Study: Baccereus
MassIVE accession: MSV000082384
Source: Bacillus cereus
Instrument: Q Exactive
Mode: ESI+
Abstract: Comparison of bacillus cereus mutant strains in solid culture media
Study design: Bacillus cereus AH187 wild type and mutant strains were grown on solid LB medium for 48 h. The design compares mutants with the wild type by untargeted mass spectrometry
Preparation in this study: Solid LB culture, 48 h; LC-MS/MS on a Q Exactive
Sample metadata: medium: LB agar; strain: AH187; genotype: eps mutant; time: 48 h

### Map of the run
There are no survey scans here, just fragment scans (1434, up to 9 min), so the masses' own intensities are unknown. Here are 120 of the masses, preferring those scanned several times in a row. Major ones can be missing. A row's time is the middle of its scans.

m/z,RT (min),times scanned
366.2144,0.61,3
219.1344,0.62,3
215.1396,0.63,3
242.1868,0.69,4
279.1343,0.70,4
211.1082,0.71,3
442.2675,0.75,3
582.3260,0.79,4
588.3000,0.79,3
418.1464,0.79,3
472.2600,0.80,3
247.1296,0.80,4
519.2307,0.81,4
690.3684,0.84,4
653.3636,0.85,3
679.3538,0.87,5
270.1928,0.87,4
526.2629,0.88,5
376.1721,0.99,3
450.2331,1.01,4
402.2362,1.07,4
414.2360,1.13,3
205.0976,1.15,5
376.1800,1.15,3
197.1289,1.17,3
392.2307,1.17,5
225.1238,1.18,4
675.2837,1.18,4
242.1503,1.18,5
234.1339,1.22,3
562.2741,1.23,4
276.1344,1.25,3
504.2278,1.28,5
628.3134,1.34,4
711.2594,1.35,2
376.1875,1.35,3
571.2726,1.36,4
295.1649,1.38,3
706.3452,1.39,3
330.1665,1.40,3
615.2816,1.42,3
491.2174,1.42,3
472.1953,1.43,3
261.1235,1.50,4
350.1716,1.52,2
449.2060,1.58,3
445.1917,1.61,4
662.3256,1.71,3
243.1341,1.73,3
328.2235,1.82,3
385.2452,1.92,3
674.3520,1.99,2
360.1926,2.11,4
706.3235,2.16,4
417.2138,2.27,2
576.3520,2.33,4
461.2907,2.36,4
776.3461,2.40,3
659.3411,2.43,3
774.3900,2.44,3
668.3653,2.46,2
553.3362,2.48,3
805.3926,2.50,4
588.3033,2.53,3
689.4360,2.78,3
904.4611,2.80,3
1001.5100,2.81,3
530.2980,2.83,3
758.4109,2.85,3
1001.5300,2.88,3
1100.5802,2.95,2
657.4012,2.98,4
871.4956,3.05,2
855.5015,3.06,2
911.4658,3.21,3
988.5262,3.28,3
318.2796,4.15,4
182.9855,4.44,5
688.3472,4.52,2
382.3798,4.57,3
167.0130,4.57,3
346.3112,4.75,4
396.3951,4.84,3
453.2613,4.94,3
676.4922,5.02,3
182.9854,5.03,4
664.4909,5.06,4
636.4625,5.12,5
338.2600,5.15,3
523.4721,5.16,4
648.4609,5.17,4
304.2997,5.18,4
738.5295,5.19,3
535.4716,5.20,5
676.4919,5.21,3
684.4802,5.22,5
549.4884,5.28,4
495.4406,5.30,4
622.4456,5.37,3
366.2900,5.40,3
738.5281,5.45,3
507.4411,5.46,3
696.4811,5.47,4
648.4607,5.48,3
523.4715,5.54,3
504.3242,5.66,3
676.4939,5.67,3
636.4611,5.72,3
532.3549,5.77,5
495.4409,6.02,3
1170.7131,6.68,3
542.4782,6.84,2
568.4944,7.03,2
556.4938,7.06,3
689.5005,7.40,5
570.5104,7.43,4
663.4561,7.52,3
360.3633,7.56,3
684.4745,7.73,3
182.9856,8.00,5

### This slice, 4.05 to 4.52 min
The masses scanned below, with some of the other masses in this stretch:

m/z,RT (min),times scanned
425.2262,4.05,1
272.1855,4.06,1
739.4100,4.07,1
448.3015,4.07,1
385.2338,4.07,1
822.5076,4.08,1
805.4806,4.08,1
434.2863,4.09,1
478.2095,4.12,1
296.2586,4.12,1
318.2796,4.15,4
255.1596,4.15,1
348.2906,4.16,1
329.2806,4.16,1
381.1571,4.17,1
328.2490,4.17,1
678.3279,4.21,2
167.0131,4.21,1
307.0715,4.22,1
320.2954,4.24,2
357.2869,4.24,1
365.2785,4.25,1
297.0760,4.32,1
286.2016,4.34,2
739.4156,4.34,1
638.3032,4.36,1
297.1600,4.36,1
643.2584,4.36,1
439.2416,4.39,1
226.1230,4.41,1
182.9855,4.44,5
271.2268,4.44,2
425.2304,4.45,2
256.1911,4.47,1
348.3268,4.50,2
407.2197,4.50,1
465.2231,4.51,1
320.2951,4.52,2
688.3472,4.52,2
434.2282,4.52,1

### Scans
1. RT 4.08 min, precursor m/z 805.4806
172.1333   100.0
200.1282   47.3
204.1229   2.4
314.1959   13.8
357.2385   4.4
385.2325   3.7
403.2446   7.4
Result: Best ion formula, uncertain: C38H69N4O14+.
Peaks:
- 172.1333: C9H18NO2+
- 200.1282: C10H18NO3+
- 314.1959: C16H28NO5+
- 357.2385: C18H33N2O5+
- 403.2446: C19H35N2O7+
Candidates for C19H34N2O7 [2M+H]+, with the chance of each:
- CC(C)CC(OC(=O)C(NC(=O)C(O)C(C)C)C(C)C)C(=O)NC(C)C(=O)O 0.19
- other 0.81

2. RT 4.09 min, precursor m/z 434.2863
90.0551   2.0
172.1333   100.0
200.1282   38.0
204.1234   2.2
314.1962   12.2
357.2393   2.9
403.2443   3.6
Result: Ion C20H40N3O7+, likely [M+NH4]+ of C20H36N2O7; structure open.
Peaks:
- 172.1333: C9H18NO2+
- 200.1282: C10H18NO3+
- 314.1962: C16H28NO5+ (loss of C4H12N2O2)

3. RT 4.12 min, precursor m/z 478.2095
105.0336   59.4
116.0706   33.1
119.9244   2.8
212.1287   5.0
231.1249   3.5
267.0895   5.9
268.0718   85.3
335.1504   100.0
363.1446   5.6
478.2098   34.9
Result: Best ion formula, uncertain: C25H28N5O5+. Likely class: Carboxylic acids and derivatives.
Peaks:
- 105.0336: C7H5O+
- 116.0706: C5H10NO2+
- 212.1287: C11H18NO3+
- 268.0718: C14H10N3O3+
- 335.1504: C19H19N4O2+ (loss of C6H9NO3)
- 363.1446: C20H19N4O3+ (loss of C5H9NO2)
- 478.2098: C25H28N5O5+ (precursor)

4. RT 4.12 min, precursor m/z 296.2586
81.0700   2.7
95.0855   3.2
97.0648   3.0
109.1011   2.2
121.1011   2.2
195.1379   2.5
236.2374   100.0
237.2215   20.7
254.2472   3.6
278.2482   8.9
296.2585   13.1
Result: The ion is C18H34NO2+.
Peaks:
- 236.2374: C16H30N+ (loss of C2H4O2)
- 237.2215: C16H29O+ (loss of C2H5NO)
- 278.2482: C18H32NO+ (loss of H2O)
- 296.2585: C18H34NO2+ (precursor)

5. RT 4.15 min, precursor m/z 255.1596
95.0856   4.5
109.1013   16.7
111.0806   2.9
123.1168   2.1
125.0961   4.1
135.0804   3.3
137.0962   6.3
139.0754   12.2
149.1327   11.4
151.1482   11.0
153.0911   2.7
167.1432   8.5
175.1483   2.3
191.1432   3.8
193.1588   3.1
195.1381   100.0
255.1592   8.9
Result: The ion is C14H23O4+.
Peaks:
- 95.0856: C7H11+ (loss of C7H12O4)
- 109.1013: C8H13+ (loss of C6H10O4)
- 125.0961: C8H13O+ (loss of C6H10O3)
- 137.0962: C9H13O+ (loss of C5H10O3)
- 139.0754: C8H11O2+ (loss of C6H12O2)
- 149.1327: C11H17+ (loss of C3H6O4)
- 151.1482: C11H19+ (loss of C3H4O4)
- 167.1432: C11H19O+ (loss of C3H4O3)
- 195.1381: C12H19O2+ (loss of C2H4O2)
- 255.1592: C14H23O4+ (precursor)

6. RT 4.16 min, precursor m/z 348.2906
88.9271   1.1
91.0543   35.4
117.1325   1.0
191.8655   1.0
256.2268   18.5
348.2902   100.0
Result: The ion is C22H38NO2+.
Peaks:
- 91.0543: C7H7+
- 256.2268: C15H30NO2+ (loss of C7H8)
- 348.2902: C22H38NO2+ (precursor)

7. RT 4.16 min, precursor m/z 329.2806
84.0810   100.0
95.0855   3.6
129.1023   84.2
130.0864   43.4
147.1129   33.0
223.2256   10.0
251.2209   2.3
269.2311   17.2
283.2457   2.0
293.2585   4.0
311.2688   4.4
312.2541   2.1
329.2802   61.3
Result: Tentatively Lauroyl Lysine, CCCCCCCCCCCC(=O)NCCCCC(N)C(=O)O or a related isomer (C18H36N2O3, [M+H]+). Likely class: Carboxylic acids and derivatives.
Peaks:
- 84.0810: C5H10N+
- 129.1023: C6H13N2O+
- 130.0864: C6H12NO2+ (loss of C12H25NO)
- 147.1129: C6H15N2O2+ (loss of C12H22O)
- 311.2688: C18H35N2O2+ (loss of H2O)
- 329.2802: C18H37N2O3+ (precursor)

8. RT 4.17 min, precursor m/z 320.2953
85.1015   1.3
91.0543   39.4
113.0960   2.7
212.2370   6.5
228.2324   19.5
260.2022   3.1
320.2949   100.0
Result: Ion C21H38NO+, likely [M]+ of C21H38NO; structure open. Likely class: Benzene and substituted derivatives.
Peaks:
- 91.0543: C7H7+
- 113.0960: C7H13O+
- 212.2370: C14H30N+ (loss of C7H8O)
- 228.2324: C14H30NO+ (loss of C7H8)
- 320.2949: C21H38NO+ (precursor)

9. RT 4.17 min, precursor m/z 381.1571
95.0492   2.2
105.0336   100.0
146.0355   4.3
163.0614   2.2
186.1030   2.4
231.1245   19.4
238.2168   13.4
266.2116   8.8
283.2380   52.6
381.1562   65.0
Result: Best ion formula, uncertain: C20H21N4O4+.
Peaks:
- 105.0336: C7H5O+
- 146.0355: C7H4N3O+
- 231.1245: C12H15N4O+ (loss of C8H6O3)
- 381.1562: C20H21N4O4+ (precursor)
Candidates for C20H20N4O4 [M+H]+, with the chance of each:
- CCC(C)C(C(=O)O)N(C(=O)c1ccccc1)C(=O)c1cccc(N=[N+]=[N-])c1 (in silico) 0.12
- other 0.88

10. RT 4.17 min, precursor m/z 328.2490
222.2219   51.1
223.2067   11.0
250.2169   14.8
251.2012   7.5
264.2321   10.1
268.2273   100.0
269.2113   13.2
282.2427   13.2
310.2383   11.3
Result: Ion C18H34NO4+, likely [M+H]+ of C18H33NO4; structure open.
Peaks:
- 222.2219: C15H28N+ (loss of C3H6O4)
- 223.2067: C15H27O+ (loss of C3H7NO3)
- 250.2169: C16H28NO+ (loss of C2H6O3)
- 251.2012: C16H27O2+ (loss of C2H7NO2)
- 264.2321: C17H30NO+ (loss of CH2O2 + H2O)
- 268.2273: C16H30NO2+ (loss of C2H4O2)
- 269.2113: C16H29O3+ (loss of C2H5NO)
- 282.2427: C17H32NO2+ (loss of CH2O2)
- 310.2383: C18H32NO3+ (loss of H2O)

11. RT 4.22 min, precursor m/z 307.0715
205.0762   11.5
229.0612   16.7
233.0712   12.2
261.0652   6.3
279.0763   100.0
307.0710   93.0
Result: Ion C17H11N2O4+, likely [M+H]+ of C17H10N2O4; structure open.
Peaks:
- 205.0762: C14H9N2+ (loss of C3H2O4)
- 233.0712: C15H9N2O+ (loss of C2H2O3)
- 261.0652: C16H9N2O2+ (loss of CH2O2)
- 279.0763: C16H11N2O3+ (loss of CO)
- 307.0710: C17H11N2O4+ (precursor)
Candidates for C17H10N2O4 [M+H]+, with the chance of each:
- O=C(O)c1cc2c([nH]c3ccccc32)c(C(=O)c2ccco2)n1 (in silico) 0.11
- 1-cyano-4-hydroxy-7-phenoxyisoquinoline-3-carboxylic acid, N#Cc1nc(C(=O)O)c(O)c2ccc(Oc3ccccc3)cc12 0.06
- O=C(O)c1cc(=O)c2ccc3c(ccc4c(=O)cc[nH]c43)c2[nH]1 0.05
- other 0.78

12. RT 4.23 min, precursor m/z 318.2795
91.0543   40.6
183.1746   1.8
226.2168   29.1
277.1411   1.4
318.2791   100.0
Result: The ion is C21H36NO+. Likely class: Benzene and substituted derivatives.
Peaks:
- 91.0543: C7H7+
- 183.1746: C12H23O+ (loss of C9H13N)
- 226.2168: C14H28NO+ (loss of C7H8)
- 318.2791: C21H36NO+ (precursor)

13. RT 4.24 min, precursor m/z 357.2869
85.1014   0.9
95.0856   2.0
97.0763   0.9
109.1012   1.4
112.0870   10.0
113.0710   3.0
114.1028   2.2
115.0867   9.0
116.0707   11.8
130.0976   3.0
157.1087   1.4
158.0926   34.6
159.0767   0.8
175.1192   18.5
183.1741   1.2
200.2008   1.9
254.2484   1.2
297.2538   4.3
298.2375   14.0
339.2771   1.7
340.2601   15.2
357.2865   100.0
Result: Putatively Arg-C12:0 (C18H36N4O3, [M+H]+): C(=O)(CCCCCCCCCCC)NC(CCCN=C(N)N)C(=O)O The spectrum does not place double bonds or branches. Class: Carboxylic acids and derivatives.
Peaks:
- 85.1014: C6H13+
- 95.0856: C7H11+
- 97.0763: C5H9N2+
- 109.1012: C8H13+
- 112.0870: C5H10N3+
- 113.0710: C5H9N2O+
- 114.1028: C5H12N3+
- 115.0867: C5H11N2O+
- 116.0707: C5H10NO2+
- 130.0976: C5H12N3O+
- 157.1087: C6H13N4O+
- 158.0926: C6H12N3O2+ (loss of C12H25NO)
- 175.1192: C6H15N4O2+ (loss of C12H22O)
- 183.1741: C12H23O+ (loss of C6H14N4O2)
- 200.2008: C12H26NO+ (loss of C6H11N3O2)
- 254.2484: C16H32NO+ (loss of C2H5N3O2)
- 297.2538: C17H33N2O2+ (loss of CH4N2O)
- 298.2375: C17H32NO3+ (loss of CH5N3)
- 339.2771: C18H35N4O2+ (loss of H2O)
- 340.2601: C18H34N3O3+ (loss of NH3)
- 357.2865: C18H37N4O3+ (precursor)

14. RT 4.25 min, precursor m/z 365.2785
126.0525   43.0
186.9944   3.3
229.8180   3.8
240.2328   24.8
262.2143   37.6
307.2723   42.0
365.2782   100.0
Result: Lauramidopropyl betaine, CCCCCCCCCCCC(=O)NCCC[N+](C)(C)CC(=O)[O-] or a close isomer (C19H38N2O3, [M+Na]+). Likely class: Carboxylic acids and derivatives.
Peaks:
- 126.0525: C4H9NNaO2+
- 240.2328: C15H30NO+ (loss of C4H8NNaO2)
- 262.2143: C15H29NNaO+ (loss of C4H9NO2)
- 307.2723: C17H36N2NaO+ (loss of C2H2O2)
- 365.2782: C19H38N2NaO3+ (precursor)

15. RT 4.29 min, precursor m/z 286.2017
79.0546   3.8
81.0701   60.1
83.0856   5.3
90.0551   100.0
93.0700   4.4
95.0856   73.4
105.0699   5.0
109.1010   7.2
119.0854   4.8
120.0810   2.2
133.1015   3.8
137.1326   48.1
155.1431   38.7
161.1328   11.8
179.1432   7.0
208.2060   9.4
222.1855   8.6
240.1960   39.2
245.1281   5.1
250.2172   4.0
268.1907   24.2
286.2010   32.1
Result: The ion is C15H28NO4+. Likely class: Carboxylic acids and derivatives.
Peaks:
- 81.0701: C6H9+
- 83.0856: C6H11+
- 90.0551: C3H8NO2+ (loss of C12H20O2)
- 93.0700: C7H9+ (loss of C8H19NO4)
- 95.0856: C7H11+ (loss of C8H17NO4)
- 105.0699: C8H9+
- 109.1010: C8H13+ (loss of C7H15NO4)
- 119.0854: C9H11+
- 137.1326: C10H17+ (loss of C5H11NO4)
- 155.1431: C10H19O+ (loss of C5H9NO3)
- 161.1328: C12H17+
- 179.1432: C12H19O+ (loss of C3H9NO3)
- 208.2060: C14H26N+ (loss of CH2O4)
- 222.1855: C14H24NO+ (loss of CH2O2 + H2O)
- 240.1960: C14H26NO2+ (loss of CH2O2)
- 268.1907: C15H26NO3+ (loss of H2O)
- 286.2010: C15H28NO4+ (precursor)

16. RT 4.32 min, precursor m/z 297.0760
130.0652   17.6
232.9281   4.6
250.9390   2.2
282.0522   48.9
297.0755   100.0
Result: Best ion formula, uncertain: C17H13O5+.
Peaks:
- 282.0522: C16H10O5+•
- 297.0755: C17H13O5+ (precursor)

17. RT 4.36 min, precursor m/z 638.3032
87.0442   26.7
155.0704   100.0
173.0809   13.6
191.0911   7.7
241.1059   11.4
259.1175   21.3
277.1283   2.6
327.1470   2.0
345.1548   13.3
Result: [M+NH4]+ of C28H44O15, probably CC(O)CC(=O)OC(C)CC(=O)OC(C)CC(=O)OC(C)CC(=O)OC(C)CC(=O)OC(C)CC(=O)OC(C)CC(=O)O. Likely class: Carboxylic acids and derivatives.
Peaks:
- 87.0442: C4H7O2+
- 155.0704: C8H11O3+
- 173.0809: C8H13O4+
- 191.0911: C8H15O5+
- 259.1175: C12H19O6+
- 345.1548: C16H25O8+
Candidates for C28H44O15 [M+NH4]+, with the chance of each:
- CC(O)CC(=O)OC(C)CC(=O)OC(C)CC(=O)OC(C)CC(=O)OC(C)CC(=O)OC(C)CC(=O)OC(C)CC(=O)O 0.75
- other 0.25

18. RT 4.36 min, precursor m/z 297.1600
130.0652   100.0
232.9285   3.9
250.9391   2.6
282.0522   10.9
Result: Ion C18H21N2O2+, likely [M+H]+ of C18H20N2O2; structure open. Likely class: Indoles and derivatives.
Peaks:
- 130.0652: C9H8N+ (loss of C9H13NO2)

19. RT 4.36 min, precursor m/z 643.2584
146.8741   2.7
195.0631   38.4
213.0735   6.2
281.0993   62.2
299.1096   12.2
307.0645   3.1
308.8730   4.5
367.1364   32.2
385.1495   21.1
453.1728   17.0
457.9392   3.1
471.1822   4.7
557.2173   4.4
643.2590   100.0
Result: Appears at about the same time as scan 17, and together they fit one molecule, C28H44O15, as [M+NH4]+ there and [M+Na]+ here. [M+Na]+ of C28H44O15, probably CC(O)CC(=O)OC(C)CC(=O)OC(C)CC(=O)OC(C)CC(=O)OC(C)CC(=O)OC(C)CC(=O)OC(C)CC(=O)O. Likely class: Carboxylic acids and derivatives.
Peaks:
- 195.0631: C8H12NaO4+
- 213.0735: C8H14NaO5+
- 281.0993: C12H18NaO6+
- 299.1096: C12H20NaO7+
- 307.0645: C9H16NaO10+
- 367.1364: C16H24NaO8+
- 385.1495: C18H25O9+
- 453.1728: C20H30NaO10+ (loss of C8H14O5)
- 471.1822: C20H32NaO11+ (loss of C8H12O4)
- 643.2590: C28H44NaO15+ (precursor)
Candidates for C28H44O15 [M+Na]+, with the chance of each:
- CC(O)CC(=O)OC(C)CC(=O)OC(C)CC(=O)OC(C)CC(=O)OC(C)CC(=O)OC(C)CC(=O)OC(C)CC(=O)O 0.79
- other 0.21

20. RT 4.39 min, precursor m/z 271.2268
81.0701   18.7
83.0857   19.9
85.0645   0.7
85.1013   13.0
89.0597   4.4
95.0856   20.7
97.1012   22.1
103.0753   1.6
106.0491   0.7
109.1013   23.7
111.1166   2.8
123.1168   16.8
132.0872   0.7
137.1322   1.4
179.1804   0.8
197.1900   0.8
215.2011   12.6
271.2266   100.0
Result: The ion is C16H31O3+.
Peaks:
- 81.0701: C6H9+ (loss of C10H22O3)
- 83.0857: C6H11+ (loss of C10H20O3)
- 85.1013: C6H13+ (loss of C10H18O3)
- 95.0856: C7H11+ (loss of C9H20O3)
- 97.1012: C7H13+ (loss of C9H18O3)
- 103.0753: C5H11O2+ (loss of C11H20O)
- 109.1013: C8H13+ (loss of C8H18O3)
- 111.1166: C8H15+ (loss of C8H16O3)
- 123.1168: C9H15+ (loss of C7H16O3)
- 137.1322: C10H17+ (loss of C6H14O3)
- 215.2011: C13H27O2+ (loss of C3H4O)
- 271.2266: C16H31O3+ (precursor)

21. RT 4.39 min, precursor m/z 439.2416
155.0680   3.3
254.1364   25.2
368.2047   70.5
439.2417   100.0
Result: Ion C20H36N2NaO7+, likely [M+Na]+ of C20H36N2O7; structure open.
Peaks:
- 155.0680: C6H12NaO3+
- 254.1364: C11H21NNaO4+ (loss of C9H15NO3)
- 368.2047: C17H31NNaO6+ (loss of C3H5NO)
- 439.2417: C20H36N2NaO7+ (precursor)

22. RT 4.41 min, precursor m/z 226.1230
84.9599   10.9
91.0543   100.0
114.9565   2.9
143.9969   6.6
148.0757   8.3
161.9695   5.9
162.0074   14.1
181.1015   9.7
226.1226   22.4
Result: Best ion formula, uncertain: C15H16NO+.
Peaks:
- 91.0543: C7H7+ (loss of C8H9NO)
- 148.0757: C9H10NO+ (loss of C6H6)
- 181.1015: C14H13+ (loss of CH3NO)
- 226.1226: C15H16NO+ (precursor)

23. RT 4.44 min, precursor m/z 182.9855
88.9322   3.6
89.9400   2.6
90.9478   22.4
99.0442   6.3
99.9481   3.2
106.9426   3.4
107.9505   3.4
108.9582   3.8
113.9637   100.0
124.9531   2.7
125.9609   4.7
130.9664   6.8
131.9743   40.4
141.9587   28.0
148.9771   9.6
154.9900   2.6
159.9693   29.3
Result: Reads as inorganic or metal-containing ion.

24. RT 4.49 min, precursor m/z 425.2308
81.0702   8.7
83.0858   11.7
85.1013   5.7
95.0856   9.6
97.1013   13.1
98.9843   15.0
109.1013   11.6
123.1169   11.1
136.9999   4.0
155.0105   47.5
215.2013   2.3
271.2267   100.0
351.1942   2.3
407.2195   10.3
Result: Best ion formula, uncertain: C19H38O8P+. Likely class: Glycerophospholipids.
Peaks:
- 81.0702: C6H9+
- 83.0858: C6H11+
- 85.1013: C6H13+
- 95.0856: C7H11+
- 97.1013: C7H13+
- 98.9843: H4O4P+
- 109.1013: C8H13+
- 123.1169: C9H15+
- 136.9999: C3H6O4P+
- 155.0105: C3H8O5P+
- 271.2267: C16H31O3+ (loss of C3H7O5P)
- 407.2195: C19H36O7P+ (loss of H2O)

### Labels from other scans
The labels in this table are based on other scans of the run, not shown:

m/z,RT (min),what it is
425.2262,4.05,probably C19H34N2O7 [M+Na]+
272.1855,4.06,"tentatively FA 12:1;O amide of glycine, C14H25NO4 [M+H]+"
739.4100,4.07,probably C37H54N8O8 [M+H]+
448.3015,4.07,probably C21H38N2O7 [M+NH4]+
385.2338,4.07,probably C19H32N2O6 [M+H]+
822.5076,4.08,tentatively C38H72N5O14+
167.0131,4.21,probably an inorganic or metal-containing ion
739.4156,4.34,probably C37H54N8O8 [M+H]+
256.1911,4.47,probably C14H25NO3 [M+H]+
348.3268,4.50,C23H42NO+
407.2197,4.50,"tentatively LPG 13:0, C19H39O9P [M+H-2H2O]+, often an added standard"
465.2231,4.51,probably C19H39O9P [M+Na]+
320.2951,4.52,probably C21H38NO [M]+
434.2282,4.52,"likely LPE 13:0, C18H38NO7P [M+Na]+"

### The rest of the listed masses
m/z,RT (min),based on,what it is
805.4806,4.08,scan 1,tentatively C38H69N4O14+
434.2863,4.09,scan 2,probably C20H36N2O7 [M+NH4]+
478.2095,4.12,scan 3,tentatively C25H28N5O5+
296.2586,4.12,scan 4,C18H34NO2+
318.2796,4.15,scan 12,C21H36NO+
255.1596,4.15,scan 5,C14H23O4+
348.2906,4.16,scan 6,C22H38NO2+
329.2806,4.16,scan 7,"tentatively Lauroyl Lysine or an isomer, C18H36N2O3 [M+H]+"
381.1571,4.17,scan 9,tentatively C20H21N4O4+
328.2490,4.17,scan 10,probably C18H33NO4 [M+H]+
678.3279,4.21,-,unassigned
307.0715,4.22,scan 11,probably C17H10N2O4 [M+H]+
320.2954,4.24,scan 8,probably C21H38NO [M]+
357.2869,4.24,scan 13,"putatively Arg-C12:0 or an isomer, C18H36N4O3 [M+H]+"
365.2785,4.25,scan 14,"Lauramidopropyl betaine or an isomer, C19H38N2O3 [M+Na]+, usually a lab contaminant"
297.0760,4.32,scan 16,tentatively C17H13O5+
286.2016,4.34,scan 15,C15H28NO4+
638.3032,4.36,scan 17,"likely CC(O)CC(=O)OC(C)CC(=O)OC(C)CC(=O)OC(C)CC(=O)OC(C)CC(=O)OC(C)CC(=O)OC(C)CC(=O)O, C28H44O15 [M+NH4]+, usually a lab contaminant"
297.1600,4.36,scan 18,probably C18H20N2O2 [M+H]+
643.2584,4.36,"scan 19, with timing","probably [M+Na]+ of the molecule that gives 638.3032 (C28H44O15), usually a lab contaminant"
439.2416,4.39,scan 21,probably C20H36N2O7 [M+Na]+
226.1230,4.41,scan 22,tentatively C15H16NO+
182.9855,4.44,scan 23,probably an inorganic or metal-containing ion
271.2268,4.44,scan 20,C16H31O3+
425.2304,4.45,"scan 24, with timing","probably [M+H-H2O]+ of the molecule that gives 407.2197 (tentatively LPG 13:0), often an added standard"
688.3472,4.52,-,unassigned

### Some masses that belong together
- At 4.36 min, 2 masses probably come from one molecule, likely CC(O)CC(=O)OC(C)CC(=O)OC(C)CC(=O)OC(C)CC(=O)OC(C)CC(=O)OC(C)CC(=O)OC(C)CC(=O)O (C28H44O15), usually a lab contaminant: 638.3032 [M+NH4]+ and 643.2584 [M+Na]+.
- At 4.50 min, 2 masses probably come from one molecule, tentatively LPG 13:0 (C19H39O9P), often an added standard: 407.2197 [M+H-2H2O]+ and 425.2304 [M+H-H2O]+.